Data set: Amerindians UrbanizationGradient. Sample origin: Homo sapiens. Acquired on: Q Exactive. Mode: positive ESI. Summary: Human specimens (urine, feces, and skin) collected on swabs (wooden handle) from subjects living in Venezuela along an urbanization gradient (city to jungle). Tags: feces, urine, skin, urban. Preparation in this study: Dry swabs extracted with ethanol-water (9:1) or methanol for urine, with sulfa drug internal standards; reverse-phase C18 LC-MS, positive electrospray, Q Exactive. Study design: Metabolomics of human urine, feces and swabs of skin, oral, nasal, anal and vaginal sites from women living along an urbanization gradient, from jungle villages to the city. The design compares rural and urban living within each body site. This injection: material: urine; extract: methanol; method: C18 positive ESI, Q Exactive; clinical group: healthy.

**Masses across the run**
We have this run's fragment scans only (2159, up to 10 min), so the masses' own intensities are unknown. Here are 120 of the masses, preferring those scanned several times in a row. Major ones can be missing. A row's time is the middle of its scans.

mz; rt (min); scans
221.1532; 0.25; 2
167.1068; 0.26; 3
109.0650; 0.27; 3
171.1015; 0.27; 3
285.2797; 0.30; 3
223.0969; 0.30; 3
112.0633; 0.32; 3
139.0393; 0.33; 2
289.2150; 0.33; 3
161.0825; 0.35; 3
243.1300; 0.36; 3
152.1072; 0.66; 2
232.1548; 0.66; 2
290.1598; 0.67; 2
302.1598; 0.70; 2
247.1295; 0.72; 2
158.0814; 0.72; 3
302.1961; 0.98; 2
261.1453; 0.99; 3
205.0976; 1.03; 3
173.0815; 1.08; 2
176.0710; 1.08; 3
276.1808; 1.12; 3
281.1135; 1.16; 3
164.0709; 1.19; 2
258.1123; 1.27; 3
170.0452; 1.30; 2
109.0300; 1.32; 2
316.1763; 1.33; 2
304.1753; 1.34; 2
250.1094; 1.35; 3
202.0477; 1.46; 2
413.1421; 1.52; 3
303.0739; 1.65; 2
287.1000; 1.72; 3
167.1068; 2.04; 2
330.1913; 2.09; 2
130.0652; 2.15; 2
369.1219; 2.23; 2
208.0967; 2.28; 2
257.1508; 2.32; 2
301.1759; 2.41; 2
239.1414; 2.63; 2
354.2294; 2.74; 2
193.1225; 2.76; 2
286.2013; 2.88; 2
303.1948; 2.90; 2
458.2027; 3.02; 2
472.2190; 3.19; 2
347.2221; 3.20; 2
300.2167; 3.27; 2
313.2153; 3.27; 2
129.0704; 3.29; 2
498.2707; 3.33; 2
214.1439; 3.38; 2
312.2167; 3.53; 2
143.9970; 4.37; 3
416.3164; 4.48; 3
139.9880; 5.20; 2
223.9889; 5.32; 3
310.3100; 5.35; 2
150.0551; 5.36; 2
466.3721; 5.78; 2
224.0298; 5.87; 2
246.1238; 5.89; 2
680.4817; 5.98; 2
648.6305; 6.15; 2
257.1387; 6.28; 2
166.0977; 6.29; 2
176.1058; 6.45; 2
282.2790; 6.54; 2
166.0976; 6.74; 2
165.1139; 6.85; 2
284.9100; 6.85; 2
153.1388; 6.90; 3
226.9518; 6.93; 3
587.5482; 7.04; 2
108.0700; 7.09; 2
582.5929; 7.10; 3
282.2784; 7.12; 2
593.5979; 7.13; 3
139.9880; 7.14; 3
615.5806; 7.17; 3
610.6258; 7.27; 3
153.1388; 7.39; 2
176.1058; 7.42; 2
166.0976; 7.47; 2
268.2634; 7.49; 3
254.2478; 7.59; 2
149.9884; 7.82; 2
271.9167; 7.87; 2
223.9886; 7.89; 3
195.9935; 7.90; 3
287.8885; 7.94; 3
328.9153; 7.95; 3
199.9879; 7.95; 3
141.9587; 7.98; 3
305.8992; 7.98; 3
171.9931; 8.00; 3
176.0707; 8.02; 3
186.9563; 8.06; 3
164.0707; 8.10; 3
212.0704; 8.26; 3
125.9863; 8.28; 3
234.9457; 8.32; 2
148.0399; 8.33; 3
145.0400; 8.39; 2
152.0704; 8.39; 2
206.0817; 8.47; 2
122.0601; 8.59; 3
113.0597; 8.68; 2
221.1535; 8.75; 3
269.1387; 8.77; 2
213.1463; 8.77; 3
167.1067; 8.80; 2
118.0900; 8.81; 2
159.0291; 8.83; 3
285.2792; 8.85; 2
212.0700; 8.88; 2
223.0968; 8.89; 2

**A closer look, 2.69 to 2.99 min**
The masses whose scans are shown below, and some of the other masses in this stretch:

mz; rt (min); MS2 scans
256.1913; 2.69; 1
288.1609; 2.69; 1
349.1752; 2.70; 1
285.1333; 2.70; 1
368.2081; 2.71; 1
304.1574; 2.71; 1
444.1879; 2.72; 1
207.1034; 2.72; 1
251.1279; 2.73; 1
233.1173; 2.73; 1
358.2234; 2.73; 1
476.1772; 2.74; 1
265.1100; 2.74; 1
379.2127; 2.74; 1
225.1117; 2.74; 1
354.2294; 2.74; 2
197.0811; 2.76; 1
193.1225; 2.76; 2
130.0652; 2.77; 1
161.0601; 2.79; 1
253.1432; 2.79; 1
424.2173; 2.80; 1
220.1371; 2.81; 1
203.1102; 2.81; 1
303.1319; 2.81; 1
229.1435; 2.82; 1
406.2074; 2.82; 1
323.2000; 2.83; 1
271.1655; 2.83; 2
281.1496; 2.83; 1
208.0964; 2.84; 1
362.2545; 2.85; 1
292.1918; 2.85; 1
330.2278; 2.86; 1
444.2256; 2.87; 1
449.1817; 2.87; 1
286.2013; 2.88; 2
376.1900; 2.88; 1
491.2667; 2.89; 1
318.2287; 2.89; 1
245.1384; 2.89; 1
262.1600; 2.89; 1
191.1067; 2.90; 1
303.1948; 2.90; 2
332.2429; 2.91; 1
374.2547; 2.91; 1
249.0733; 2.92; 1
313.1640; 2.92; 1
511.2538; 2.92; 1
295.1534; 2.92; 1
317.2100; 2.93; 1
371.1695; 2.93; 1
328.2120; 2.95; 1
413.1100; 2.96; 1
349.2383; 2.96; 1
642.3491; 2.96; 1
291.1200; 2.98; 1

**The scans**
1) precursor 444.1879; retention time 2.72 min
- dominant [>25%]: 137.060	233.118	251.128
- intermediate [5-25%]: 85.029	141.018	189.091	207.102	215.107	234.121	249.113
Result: Likely formula C20H26O10 ([M+NH4]+, ion C20H30NO10+). (p = 0.97). Likely class: Organooxygen compounds.
Fragment ions:
  85.029: C4H5O2+
  137.060: C8H9O2+
  141.018: C6H5O4+
  189.091: C12H13O2+
  207.102: C12H15O3+
  215.107: C14H15O2+
  233.118: C14H17O3+
  249.113: C14H17O4+
  251.128: C14H19O4+
Ranked candidates for C20H26O10 [M+NH4]+:
  delta-CEHC glucuronide, Cc1cc(OC2OC(C(=O)O)C(O)C(O)C2O)cc2c1OC(C)(CCC(=O)O)CC2 (14%)
  other (86%)

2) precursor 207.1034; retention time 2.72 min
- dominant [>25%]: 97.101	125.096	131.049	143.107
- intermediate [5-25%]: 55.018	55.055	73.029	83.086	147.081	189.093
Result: Likely formula C9H18O3S ([M+H]+, ion C9H19O3S+). (p = 0.95).
Fragment ions:
  55.018: C3H3O+
  55.055: C4H7+
  73.029: C3H5O2+
  83.086: C6H11+
  97.101: C7H13+
  125.096: C8H13O+
  143.107: C8H15O2+
Ranked candidates for C9H18O3S [M+H]+:
  C[S+]([O-])CCCCCCCC(=O)O (in silico) (12%)
  other (88%)

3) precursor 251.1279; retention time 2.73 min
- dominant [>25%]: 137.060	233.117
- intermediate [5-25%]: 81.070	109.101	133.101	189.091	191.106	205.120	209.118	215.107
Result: Ion formula C14H19O4+; adduct and structure open. (p = 1.00).
Fragment ions:
  81.070: C6H9+
  109.101: C8H13+
  133.101: C10H13+
  137.060: C8H9O2+
  189.091: C12H13O2+
  191.106: C12H15O2+
  209.118: C12H17O3+
  215.107: C14H15O2+
  233.117: C14H17O3+

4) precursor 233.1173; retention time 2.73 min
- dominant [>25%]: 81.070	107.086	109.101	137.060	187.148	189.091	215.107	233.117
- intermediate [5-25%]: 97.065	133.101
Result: The ion is best explained as C14H17O3+.
Fragment ions:
  81.070: C6H9+
  97.065: C6H9O+
  107.086: C8H11+
  109.101: C8H13+
  133.101: C10H13+
  137.060: C8H9O2+
  189.091: C12H13O2+
  215.107: C14H15O2+
  233.117: C14H17O3+ (precursor)

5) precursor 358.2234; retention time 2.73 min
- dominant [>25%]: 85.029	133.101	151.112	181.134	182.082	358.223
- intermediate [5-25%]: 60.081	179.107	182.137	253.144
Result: Level 3: CAR 11:2;O2 | C18H31NO6 | [M+H]+.
Fragment ions:
  60.081: C3H10N+
  85.029: C4H5O2+
  133.101: C10H13+
  151.112: C10H15O+
  179.107: C11H15O2+
  182.082: C9H12NO3+
  253.144: C14H21O4+
  358.223: C18H32NO6+ (precursor)

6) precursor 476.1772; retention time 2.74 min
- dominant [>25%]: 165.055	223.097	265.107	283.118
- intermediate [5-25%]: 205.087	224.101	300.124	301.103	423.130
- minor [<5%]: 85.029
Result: Likely formula C20H26O12 ([M+NH4]+, ion C20H30NO12+). (p = 0.98).
Fragment ions:
  85.029: C4H5O2+
  165.055: C9H9O3+
  205.087: C12H13O3+
  223.097: C12H15O4+
  265.107: C14H17O5+
  283.118: C14H19O6+
  300.124: C17H18NO4+
  423.130: C20H23O10+

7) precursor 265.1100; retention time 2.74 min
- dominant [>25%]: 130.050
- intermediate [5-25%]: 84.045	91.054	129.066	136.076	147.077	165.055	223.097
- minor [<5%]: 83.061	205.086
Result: Fragments with one fitting formula: 136.076 C8H10NO+, 91.054 C7H7+, 84.045 C4H6NO+. Commonly read as 136.076 (tyrosine immonium), 91.054 (benzyl or tropylium), 84.045 (glutamate or glutamine fragment), though other structures fit.

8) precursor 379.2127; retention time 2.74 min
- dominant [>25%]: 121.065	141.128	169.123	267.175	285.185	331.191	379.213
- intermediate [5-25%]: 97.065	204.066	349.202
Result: [M+H]+ of C21H30O6; probably 18-hydroxycortisol, CC12CCC(=O)C=C1CCC1C2C(O)CC2(CO)C1CCC2(O)C(=O)CO or a near isomer. (p = 0.76). Likely class: Steroids and steroid derivatives.
Fragment ions:
  97.065: C6H9O+
  121.065: C8H9O+
  141.128: C9H17O+
  169.123: C10H17O2+
  267.175: C19H23O+
  285.185: C19H25O2+
  331.191: C20H27O4+
  349.202: C20H29O5+
  379.213: C21H31O6+ (precursor)
Ranked candidates for C21H30O6 [M+H]+:
  18-hydroxycortisol, CC12CCC(=O)C=C1CCC1C2C(O)CC2(CO)C1CCC2(O)C(=O)CO (6%)
  CC12CCC(=O)C=C1CCC1C2C(O)CC23COC(O)(CO)C2(O)CCC13 (4%)
  other (90%)

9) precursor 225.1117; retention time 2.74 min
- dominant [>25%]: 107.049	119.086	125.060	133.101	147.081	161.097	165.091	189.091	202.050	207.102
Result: Ion formula C12H17O4+; adduct and structure open. (p = 1.00).
Fragment ions:
  107.049: C7H7O+
  119.086: C9H11+
  125.060: C7H9O2+
  133.101: C10H13+
  147.081: C10H11O+
  161.097: C11H13O+
  165.091: C10H13O2+
  189.091: C12H13O2+
  207.102: C12H15O3+

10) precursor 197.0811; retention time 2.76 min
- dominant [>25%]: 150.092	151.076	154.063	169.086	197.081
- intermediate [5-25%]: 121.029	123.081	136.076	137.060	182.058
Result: Likely formula C10H12O4 ([M+H]+, ion C10H13O4+). (p = 0.90).
Fragment ions:
  121.029: C7H5O2+
  123.081: C8H11O+
  137.060: C8H9O2+
  151.076: C9H11O2+
  154.063: C8H10O3+•
  169.086: C9H13O3+
  182.058: C9H10O4+•
  197.081: C10H13O4+ (precursor)

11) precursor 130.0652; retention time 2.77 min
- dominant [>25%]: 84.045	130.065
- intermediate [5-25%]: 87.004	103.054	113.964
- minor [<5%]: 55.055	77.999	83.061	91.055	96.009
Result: Ion formula C9H8N+; adduct and structure open. This scan alone may not settle the call.

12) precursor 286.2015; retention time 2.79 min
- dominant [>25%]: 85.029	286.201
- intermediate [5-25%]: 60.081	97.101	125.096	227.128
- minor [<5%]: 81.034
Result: Ion formula C15H28NO4+; adduct and structure open. (p = 1.00). Likely class: Fatty Acyls.
Fragment ions:
  60.081: C3H10N+
  81.034: C5H5O+
  85.029: C4H5O2+
  97.101: C7H13+
  125.096: C8H13O+
  227.128: C12H19O4+
  286.201: C15H28NO4+ (precursor)

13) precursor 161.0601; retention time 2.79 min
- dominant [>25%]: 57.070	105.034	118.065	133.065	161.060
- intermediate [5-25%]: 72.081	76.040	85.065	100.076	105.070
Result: Ion formula C10H9O2+; adduct and structure open. (p = 1.00).
Fragment ions:
  105.034: C7H5O+
  105.070: C8H9+
  133.065: C9H9O+
  161.060: C10H9O2+ (precursor)

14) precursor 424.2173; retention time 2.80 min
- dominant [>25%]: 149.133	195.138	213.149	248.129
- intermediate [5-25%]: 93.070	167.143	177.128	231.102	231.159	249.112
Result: Likely formula C18H30O10 ([M+NH4]+, ion C18H34NO10+). (p = 0.96).
Fragment ions:
  93.070: C7H9+
  149.133: C11H17+
  167.143: C11H19O+
  177.128: C12H17O+
  195.138: C12H19O2+
  213.149: C12H21O3+
  231.102: C14H15O3+
  231.159: C12H23O4+

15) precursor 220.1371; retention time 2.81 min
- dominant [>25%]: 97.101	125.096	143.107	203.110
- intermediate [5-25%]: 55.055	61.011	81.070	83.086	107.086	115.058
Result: Ion formula C10H22NO2S+; adduct and structure open. (p = 0.96). Likely class: Lactones.
Fragment ions:
  55.055: C4H7+
  61.011: C2H5S+
  81.070: C6H9+
  83.086: C6H11+
  97.101: C7H13+
  107.086: C8H11+
  115.058: C6H11S+
  125.096: C8H13O+
  143.107: C8H15O2+
  203.110: C10H19O2S+

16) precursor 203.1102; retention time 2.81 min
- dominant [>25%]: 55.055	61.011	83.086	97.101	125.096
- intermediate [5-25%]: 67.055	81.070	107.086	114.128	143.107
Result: Ion formula C10H19O2S+; adduct and structure open. (p = 0.98).
Fragment ions:
  55.055: C4H7+
  61.011: C2H5S+
  67.055: C5H7+
  81.070: C6H9+
  83.086: C6H11+
  97.101: C7H13+
  107.086: C8H11+
  125.096: C8H13O+
  143.107: C8H15O2+

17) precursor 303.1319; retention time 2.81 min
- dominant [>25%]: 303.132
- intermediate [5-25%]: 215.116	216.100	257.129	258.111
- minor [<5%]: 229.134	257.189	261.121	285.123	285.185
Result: Ion formula C14H20N2NaO4+; adduct and structure open. (p = 0.95). Likely class: Carboxylic acids and derivatives. This ion alone may not settle the call.
Fragment ions:
  215.116: C11H16N2NaO+
  216.100: C11H15NNaO2+
  229.134: C14H17N2O+
  258.111: C13H17NNaO3+
  261.121: C12H18N2NaO3+
  303.132: C14H20N2NaO4+ (precursor)

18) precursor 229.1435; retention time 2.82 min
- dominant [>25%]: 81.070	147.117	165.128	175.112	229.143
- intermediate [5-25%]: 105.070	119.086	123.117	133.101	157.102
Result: Level 3: C12H20O4 | [M+H]+ | FA 12:2;O2 or isomer. Only the carbons, unsaturation and extra oxygens of the chain are known. Compound class: fatty acid.
Fragment ions:
  81.070: C6H9+
  105.070: C8H9+
  119.086: C9H11+
  123.117: C9H15+
  133.101: C10H13+
  147.117: C11H15+
  157.102: C12H13+
  165.128: C11H17O+
  175.112: C12H15O+
  229.143: C12H21O4+ (precursor)

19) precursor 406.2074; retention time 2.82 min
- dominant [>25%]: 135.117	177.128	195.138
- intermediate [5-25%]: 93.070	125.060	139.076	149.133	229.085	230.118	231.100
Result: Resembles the [M+NH4]+ spectrum of 2-[2-[(Z)-pent-2-enyl]-3-[3,4,5-trihydroxy-6-(hydroxymethyl)oxan-2-yl]oxycyclopentyl]acetic acid (CCC=CCC1C(CC(=O)O)CCC1OC1OC(CO)C(O)C(O)C1O, m/z 392.2279); the precursor differs by +O -H2. Formula C18H28O9, [M+NH4]+. Likely change: CH2 oxidized to a carbonyl. The scaffold is a hypothesis.
Fragment ions:
  93.070: C7H9+
  125.060: C7H9O2+
  135.117: C10H15+
  139.076: C8H11O2+
  149.133: C11H17+
  177.128: C12H17O+
  195.138: C12H19O2+

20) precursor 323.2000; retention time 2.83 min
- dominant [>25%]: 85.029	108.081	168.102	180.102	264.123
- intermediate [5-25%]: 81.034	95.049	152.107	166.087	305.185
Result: Fragments with one fitting formula: 108.081 C7H10N+, 85.029 C4H5O2+, 81.034 C5H5O+.

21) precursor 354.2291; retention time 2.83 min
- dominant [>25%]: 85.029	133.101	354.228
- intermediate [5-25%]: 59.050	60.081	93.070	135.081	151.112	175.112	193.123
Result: Level 3: CAR 12:3;O | C19H31NO5 | [M+H]+.
Fragment ions:
  59.050: C3H7O+
  60.081: C3H10N+
  85.029: C4H5O2+
  93.070: C7H9+
  133.101: C10H13+
  135.081: C9H11O+
  151.112: C10H15O+
  175.112: C12H15O+
  193.123: C12H17O2+
  354.228: C19H32NO5+ (precursor)

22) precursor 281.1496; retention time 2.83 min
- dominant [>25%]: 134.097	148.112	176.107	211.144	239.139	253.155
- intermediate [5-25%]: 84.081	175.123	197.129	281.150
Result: Likely formula C14H20N2O4 ([M+H]+, ion C14H21N2O4+). (p = 0.71). Likely class: Carboxylic acids and derivatives.
Fragment ions:
  84.081: C5H10N+
  134.097: C9H12N+
  148.112: C10H14N+
  175.123: C11H15N2+
  176.107: C11H14NO+
  197.129: C10H17N2O2+
  211.144: C11H19N2O2+
  239.139: C12H19N2O3+
  253.155: C13H21N2O3+
  281.150: C14H21N2O4+ (precursor)
Ranked candidates for C14H20N2O4 [M+H]+:
  CC(=O)NC(CCCCn1c(C)ccc1C=O)C(=O)O (in silico) (14%)
  CC(=O)NC1C=CC(CCC(NC(C)=O)C(=O)O)C=C1 (9%)
  CC(=O)NC(CCCCn1cccc1C(C)=O)C(=O)O (in silico) (4%)
  other (73%)

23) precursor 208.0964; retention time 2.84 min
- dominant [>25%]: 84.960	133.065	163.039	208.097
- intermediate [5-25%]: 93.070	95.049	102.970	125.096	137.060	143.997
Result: Ion formula C11H14NO3+; adduct and structure open. (p = 0.98).
Fragment ions:
  93.070: C7H9+
  95.049: C6H7O+
  125.096: C8H13O+
  133.065: C9H9O+
  137.060: C8H9O2+
  163.039: C9H7O3+
  208.097: C11H14NO3+ (precursor)

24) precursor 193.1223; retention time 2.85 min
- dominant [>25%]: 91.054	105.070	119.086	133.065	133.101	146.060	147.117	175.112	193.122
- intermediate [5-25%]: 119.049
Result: Appears at about the same time as scan 18, and the two masses fit one molecule, C12H20O4, as [M+H]+ there and [M+H-2H2O]+ here. From this scan alone: [M+H-H2O]+ of C12H18O3; probably Jasmonic acid, CCC=CCC1C(=O)CCC1CC(=O)O or a near isomer. (p = 0.79).
Fragment ions:
  91.054: C7H7+
  105.070: C8H9+
  119.049: C8H7O+
  119.086: C9H11+
  133.065: C9H9O+
  133.101: C10H13+
  147.117: C11H15+
  175.112: C12H15O+
  193.122: C12H17O2+ (precursor)
Ranked candidates for C12H18O3 [M+H-H2O]+:
  Jasmonic acid, CCC=CCC1C(=O)CCC1CC(=O)O (45%)
  other (55%)

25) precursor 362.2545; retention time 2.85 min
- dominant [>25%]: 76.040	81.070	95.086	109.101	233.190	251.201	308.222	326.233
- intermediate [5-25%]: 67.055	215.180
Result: Likely formula C18H35NO6 ([M+H]+, ion C18H36NO6+). (p = 0.99). Likely class: Carboxylic acids and derivatives.
Fragment ions:
  67.055: C5H7+
  76.040: C2H6NO2+
  81.070: C6H9+
  95.086: C7H11+
  109.101: C8H13+
  215.180: C16H23+
  233.190: C16H25O+
  251.201: C16H27O2+
  308.222: C18H30NO3+
  326.233: C18H32NO4+
Ranked candidates for C18H35NO6 [M+H]+:
  O=C(O)CNC(=O)CCCCCCCC(O)C(O)CCCCCCO (in silico) (16%)
  other (84%)

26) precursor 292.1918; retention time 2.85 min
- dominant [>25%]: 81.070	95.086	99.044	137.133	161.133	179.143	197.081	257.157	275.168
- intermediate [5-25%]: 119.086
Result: Fragments with one fitting formula: 161.133 C12H17+, 137.133 C10H17+, 119.086 C9H11+, 95.086 C7H11+, 81.070 C6H9+.

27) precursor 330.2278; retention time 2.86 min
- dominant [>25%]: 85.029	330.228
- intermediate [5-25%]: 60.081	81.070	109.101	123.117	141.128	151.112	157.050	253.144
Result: Lipid: CAR 10:1;O (C17H31NO5, [M+H]+).
Fragment ions:
  60.081: C3H10N+
  81.070: C6H9+
  85.029: C4H5O2+
  109.101: C8H13+
  123.117: C9H15+
  141.128: C9H17O+
  151.112: C10H15O+
  157.050: C7H9O4+
  253.144: C14H21O4+
  330.228: C17H32NO5+ (precursor)

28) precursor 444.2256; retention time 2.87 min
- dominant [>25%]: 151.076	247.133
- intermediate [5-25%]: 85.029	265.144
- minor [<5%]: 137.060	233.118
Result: Likely formula C21H30O9 ([M+NH4]+, ion C21H34NO9+). (p = 0.99).
Fragment ions:
  85.029: C4H5O2+
  137.060: C8H9O2+
  151.076: C9H11O2+
  233.118: C14H17O3+
  247.133: C15H19O3+
  265.144: C15H21O4+
Ranked candidates for C21H30O9 [M+NH4]+:
  gamma-CEHC Glc, Cc1c(OC2OC(CO)C(O)C(O)C2O)cc2c(c1C)OC(C)(CCC(=O)O)CC2 (37%)
  other (63%)

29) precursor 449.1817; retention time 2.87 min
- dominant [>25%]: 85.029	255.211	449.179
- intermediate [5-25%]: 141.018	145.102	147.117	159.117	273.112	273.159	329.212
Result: Comes out with scan 28, and the two masses fit one molecule, C21H30O9, as [M+NH4]+ there and [M+Na]+ here. So this ion is probably C21H30NaO9+.
Fragment ions:
  85.029: C4H5O2+
  141.018: C6H5O4+
  145.102: C11H13+
  147.117: C11H15+
  159.117: C12H15+
  273.112: C16H17O4+
  449.179: C21H30NaO9+ (precursor)

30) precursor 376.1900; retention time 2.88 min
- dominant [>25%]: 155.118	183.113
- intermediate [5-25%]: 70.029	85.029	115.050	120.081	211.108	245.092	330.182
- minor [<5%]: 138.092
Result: Fragments with one fitting formula: 155.118 C8H15N2O+, 120.081 C8H10N+, 115.050 C4H7N2O2+, 85.029 C4H5O2+, 70.029 C3H4NO+.

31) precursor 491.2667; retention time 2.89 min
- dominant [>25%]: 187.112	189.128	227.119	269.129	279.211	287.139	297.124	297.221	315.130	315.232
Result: Best ion formula, uncertain: C27H39O8+. This scan alone may not settle the call. (p = 0.64).
Fragment ions:
  187.112: C13H15O+
  189.128: C13H17O+
  279.211: C21H27+
  297.221: C21H29O+
  315.232: C21H31O2+

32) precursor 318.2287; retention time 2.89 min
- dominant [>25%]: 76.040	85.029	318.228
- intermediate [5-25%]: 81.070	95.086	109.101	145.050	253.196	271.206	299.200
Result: [M+H]+ of CAR 9:0;O, C16H31NO5 (rule-based lipid annotation).
Fragment ions:
  76.040: C2H6NO2+
  81.070: C6H9+
  85.029: C4H5O2+
  95.086: C7H11+
  109.101: C8H13+
  145.050: C6H9O4+
  318.228: C16H32NO5+ (precursor)

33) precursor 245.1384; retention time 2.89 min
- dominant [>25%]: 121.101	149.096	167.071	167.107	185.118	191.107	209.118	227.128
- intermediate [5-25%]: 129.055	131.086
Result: Likely formula C12H20O5 ([M+H]+, ion C12H21O5+). (p = 0.92).
Fragment ions:
  121.101: C9H13+
  129.055: C6H9O3+
  131.086: C10H11+
  149.096: C10H13O+
  167.071: C9H11O3+
  167.107: C10H15O2+
  185.118: C10H17O3+
  191.107: C12H15O2+
  209.118: C12H17O3+
  227.128: C12H19O4+
Ranked candidates for C12H20O5 [M+H]+:
  6-[5-(carboxymethyl)oxolan-2-yl]hexanoic acid, O=C(O)CCCCCC1CCC(CC(=O)O)O1 (11%)
  other (89%)

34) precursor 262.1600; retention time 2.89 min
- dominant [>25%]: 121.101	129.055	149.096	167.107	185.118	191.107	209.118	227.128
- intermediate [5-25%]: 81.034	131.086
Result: Fragments with one fitting formula: 131.086 C10H11+.

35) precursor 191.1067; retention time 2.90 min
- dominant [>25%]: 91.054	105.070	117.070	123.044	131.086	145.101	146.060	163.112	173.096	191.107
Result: Ion formula C12H15O2+; adduct and structure open. (p = 1.00).
Fragment ions:
  91.054: C7H7+
  105.070: C8H9+
  117.070: C9H9+
  123.044: C7H7O2+
  131.086: C10H11+
  145.101: C11H13+
  163.112: C11H15O+
  173.096: C12H13O+
  191.107: C12H15O2+ (precursor)

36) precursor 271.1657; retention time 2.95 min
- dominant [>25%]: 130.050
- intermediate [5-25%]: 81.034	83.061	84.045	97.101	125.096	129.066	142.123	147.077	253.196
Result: Likely formula C13H22N2O4 ([M+H]+, ion C13H23N2O4+). (p = 0.89). Likely class: Carboxylic acids and derivatives.
Fragment ions:
  81.034: C5H5O+
  83.061: C4H7N2+
  84.045: C4H6NO+
  97.101: C7H13+
  125.096: C8H13O+
  129.066: C5H9N2O2+
  130.050: C5H8NO3+
  142.123: C8H16NO+
  147.077: C5H11N2O3+

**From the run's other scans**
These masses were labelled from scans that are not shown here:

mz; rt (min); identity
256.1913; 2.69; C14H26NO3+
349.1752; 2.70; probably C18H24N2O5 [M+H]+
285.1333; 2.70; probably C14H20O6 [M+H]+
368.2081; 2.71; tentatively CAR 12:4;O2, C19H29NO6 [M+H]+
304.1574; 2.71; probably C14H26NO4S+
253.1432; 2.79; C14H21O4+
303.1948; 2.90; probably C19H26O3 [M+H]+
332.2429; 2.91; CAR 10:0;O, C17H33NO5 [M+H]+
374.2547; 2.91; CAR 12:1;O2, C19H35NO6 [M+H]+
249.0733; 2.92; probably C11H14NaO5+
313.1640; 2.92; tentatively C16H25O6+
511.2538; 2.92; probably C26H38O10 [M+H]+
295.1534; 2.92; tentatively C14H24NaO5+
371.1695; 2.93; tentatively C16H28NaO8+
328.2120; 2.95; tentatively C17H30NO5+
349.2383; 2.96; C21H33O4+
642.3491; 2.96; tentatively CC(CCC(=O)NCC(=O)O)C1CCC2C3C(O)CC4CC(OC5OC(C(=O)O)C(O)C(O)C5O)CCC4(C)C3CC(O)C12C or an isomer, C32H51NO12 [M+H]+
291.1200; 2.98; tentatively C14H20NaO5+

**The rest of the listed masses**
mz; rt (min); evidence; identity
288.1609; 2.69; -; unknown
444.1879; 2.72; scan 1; probably C20H26O10 [M+NH4]+
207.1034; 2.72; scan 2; probably C9H18O3S [M+H]+
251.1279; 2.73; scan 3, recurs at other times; C14H19O4+ (perhaps background, or a peak's tail)
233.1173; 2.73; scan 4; C14H17O3+
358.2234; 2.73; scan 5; CAR 11:2;O2, C18H31NO6 [M+H]+
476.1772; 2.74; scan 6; probably C20H26O12 [M+NH4]+
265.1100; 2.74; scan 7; unknown
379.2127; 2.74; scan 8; likely 18-hydroxycortisol or an isomer, C21H30O6 [M+H]+
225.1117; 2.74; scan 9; C12H17O4+
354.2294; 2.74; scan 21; CAR 12:3;O, C19H31NO5 [M+H]+
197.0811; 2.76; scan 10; probably C10H12O4 [M+H]+
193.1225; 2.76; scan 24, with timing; likely Jasmonic acid or an isomer, C12H18O3 [M+H-H2O]+, though it may just be [M+H-2H2O]+ of the molecule that gives 229.1435 (tentatively FA 12:2;O2 or an isomer)
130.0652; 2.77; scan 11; probably C9H8N+
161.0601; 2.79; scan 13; C10H9O2+
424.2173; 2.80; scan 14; probably C18H30O10 [M+NH4]+
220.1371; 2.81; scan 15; C10H22NO2S+
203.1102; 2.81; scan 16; C10H19O2S+
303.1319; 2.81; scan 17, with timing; probably [M+Na]+ of the molecule that gives 281.1496 (C14H20N2O4)
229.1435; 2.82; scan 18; tentatively FA 12:2;O2 or an isomer, C12H20O4 [M+H]+
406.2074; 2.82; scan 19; probably C18H28O9 [M+NH4]+
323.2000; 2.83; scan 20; unknown
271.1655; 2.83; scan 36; probably C13H22N2O4 [M+H]+
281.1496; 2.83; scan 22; probably C14H20N2O4 [M+H]+
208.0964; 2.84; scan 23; C11H14NO3+
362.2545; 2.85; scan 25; probably C18H35NO6 [M+H]+
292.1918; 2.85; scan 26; unknown
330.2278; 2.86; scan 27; CAR 10:1;O, C17H31NO5 [M+H]+
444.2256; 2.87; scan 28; probably C21H30O9 [M+NH4]+
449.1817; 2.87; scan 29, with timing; probably [M+Na]+ of the molecule that gives 444.2256 (C21H30O9)
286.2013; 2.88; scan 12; C15H28NO4+
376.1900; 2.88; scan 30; unknown
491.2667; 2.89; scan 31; tentatively C27H39O8+
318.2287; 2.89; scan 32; CAR 9:0;O, C16H31NO5 [M+H]+
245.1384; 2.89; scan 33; probably C12H20O5 [M+H]+
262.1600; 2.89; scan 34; unknown
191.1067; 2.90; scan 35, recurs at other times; C12H15O2+ (perhaps background, or a peak's tail)
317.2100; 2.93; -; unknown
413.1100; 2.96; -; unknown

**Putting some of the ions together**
- At 2.83 min, 2 masses probably come from one molecule, C14H20N2O4: 281.1496 [M+H]+ and 303.1319 [M+Na]+.
- At 2.87 min, 2 masses probably come from one molecule, C21H30O9: 444.2256 [M+NH4]+ and 449.1817 [M+Na]+.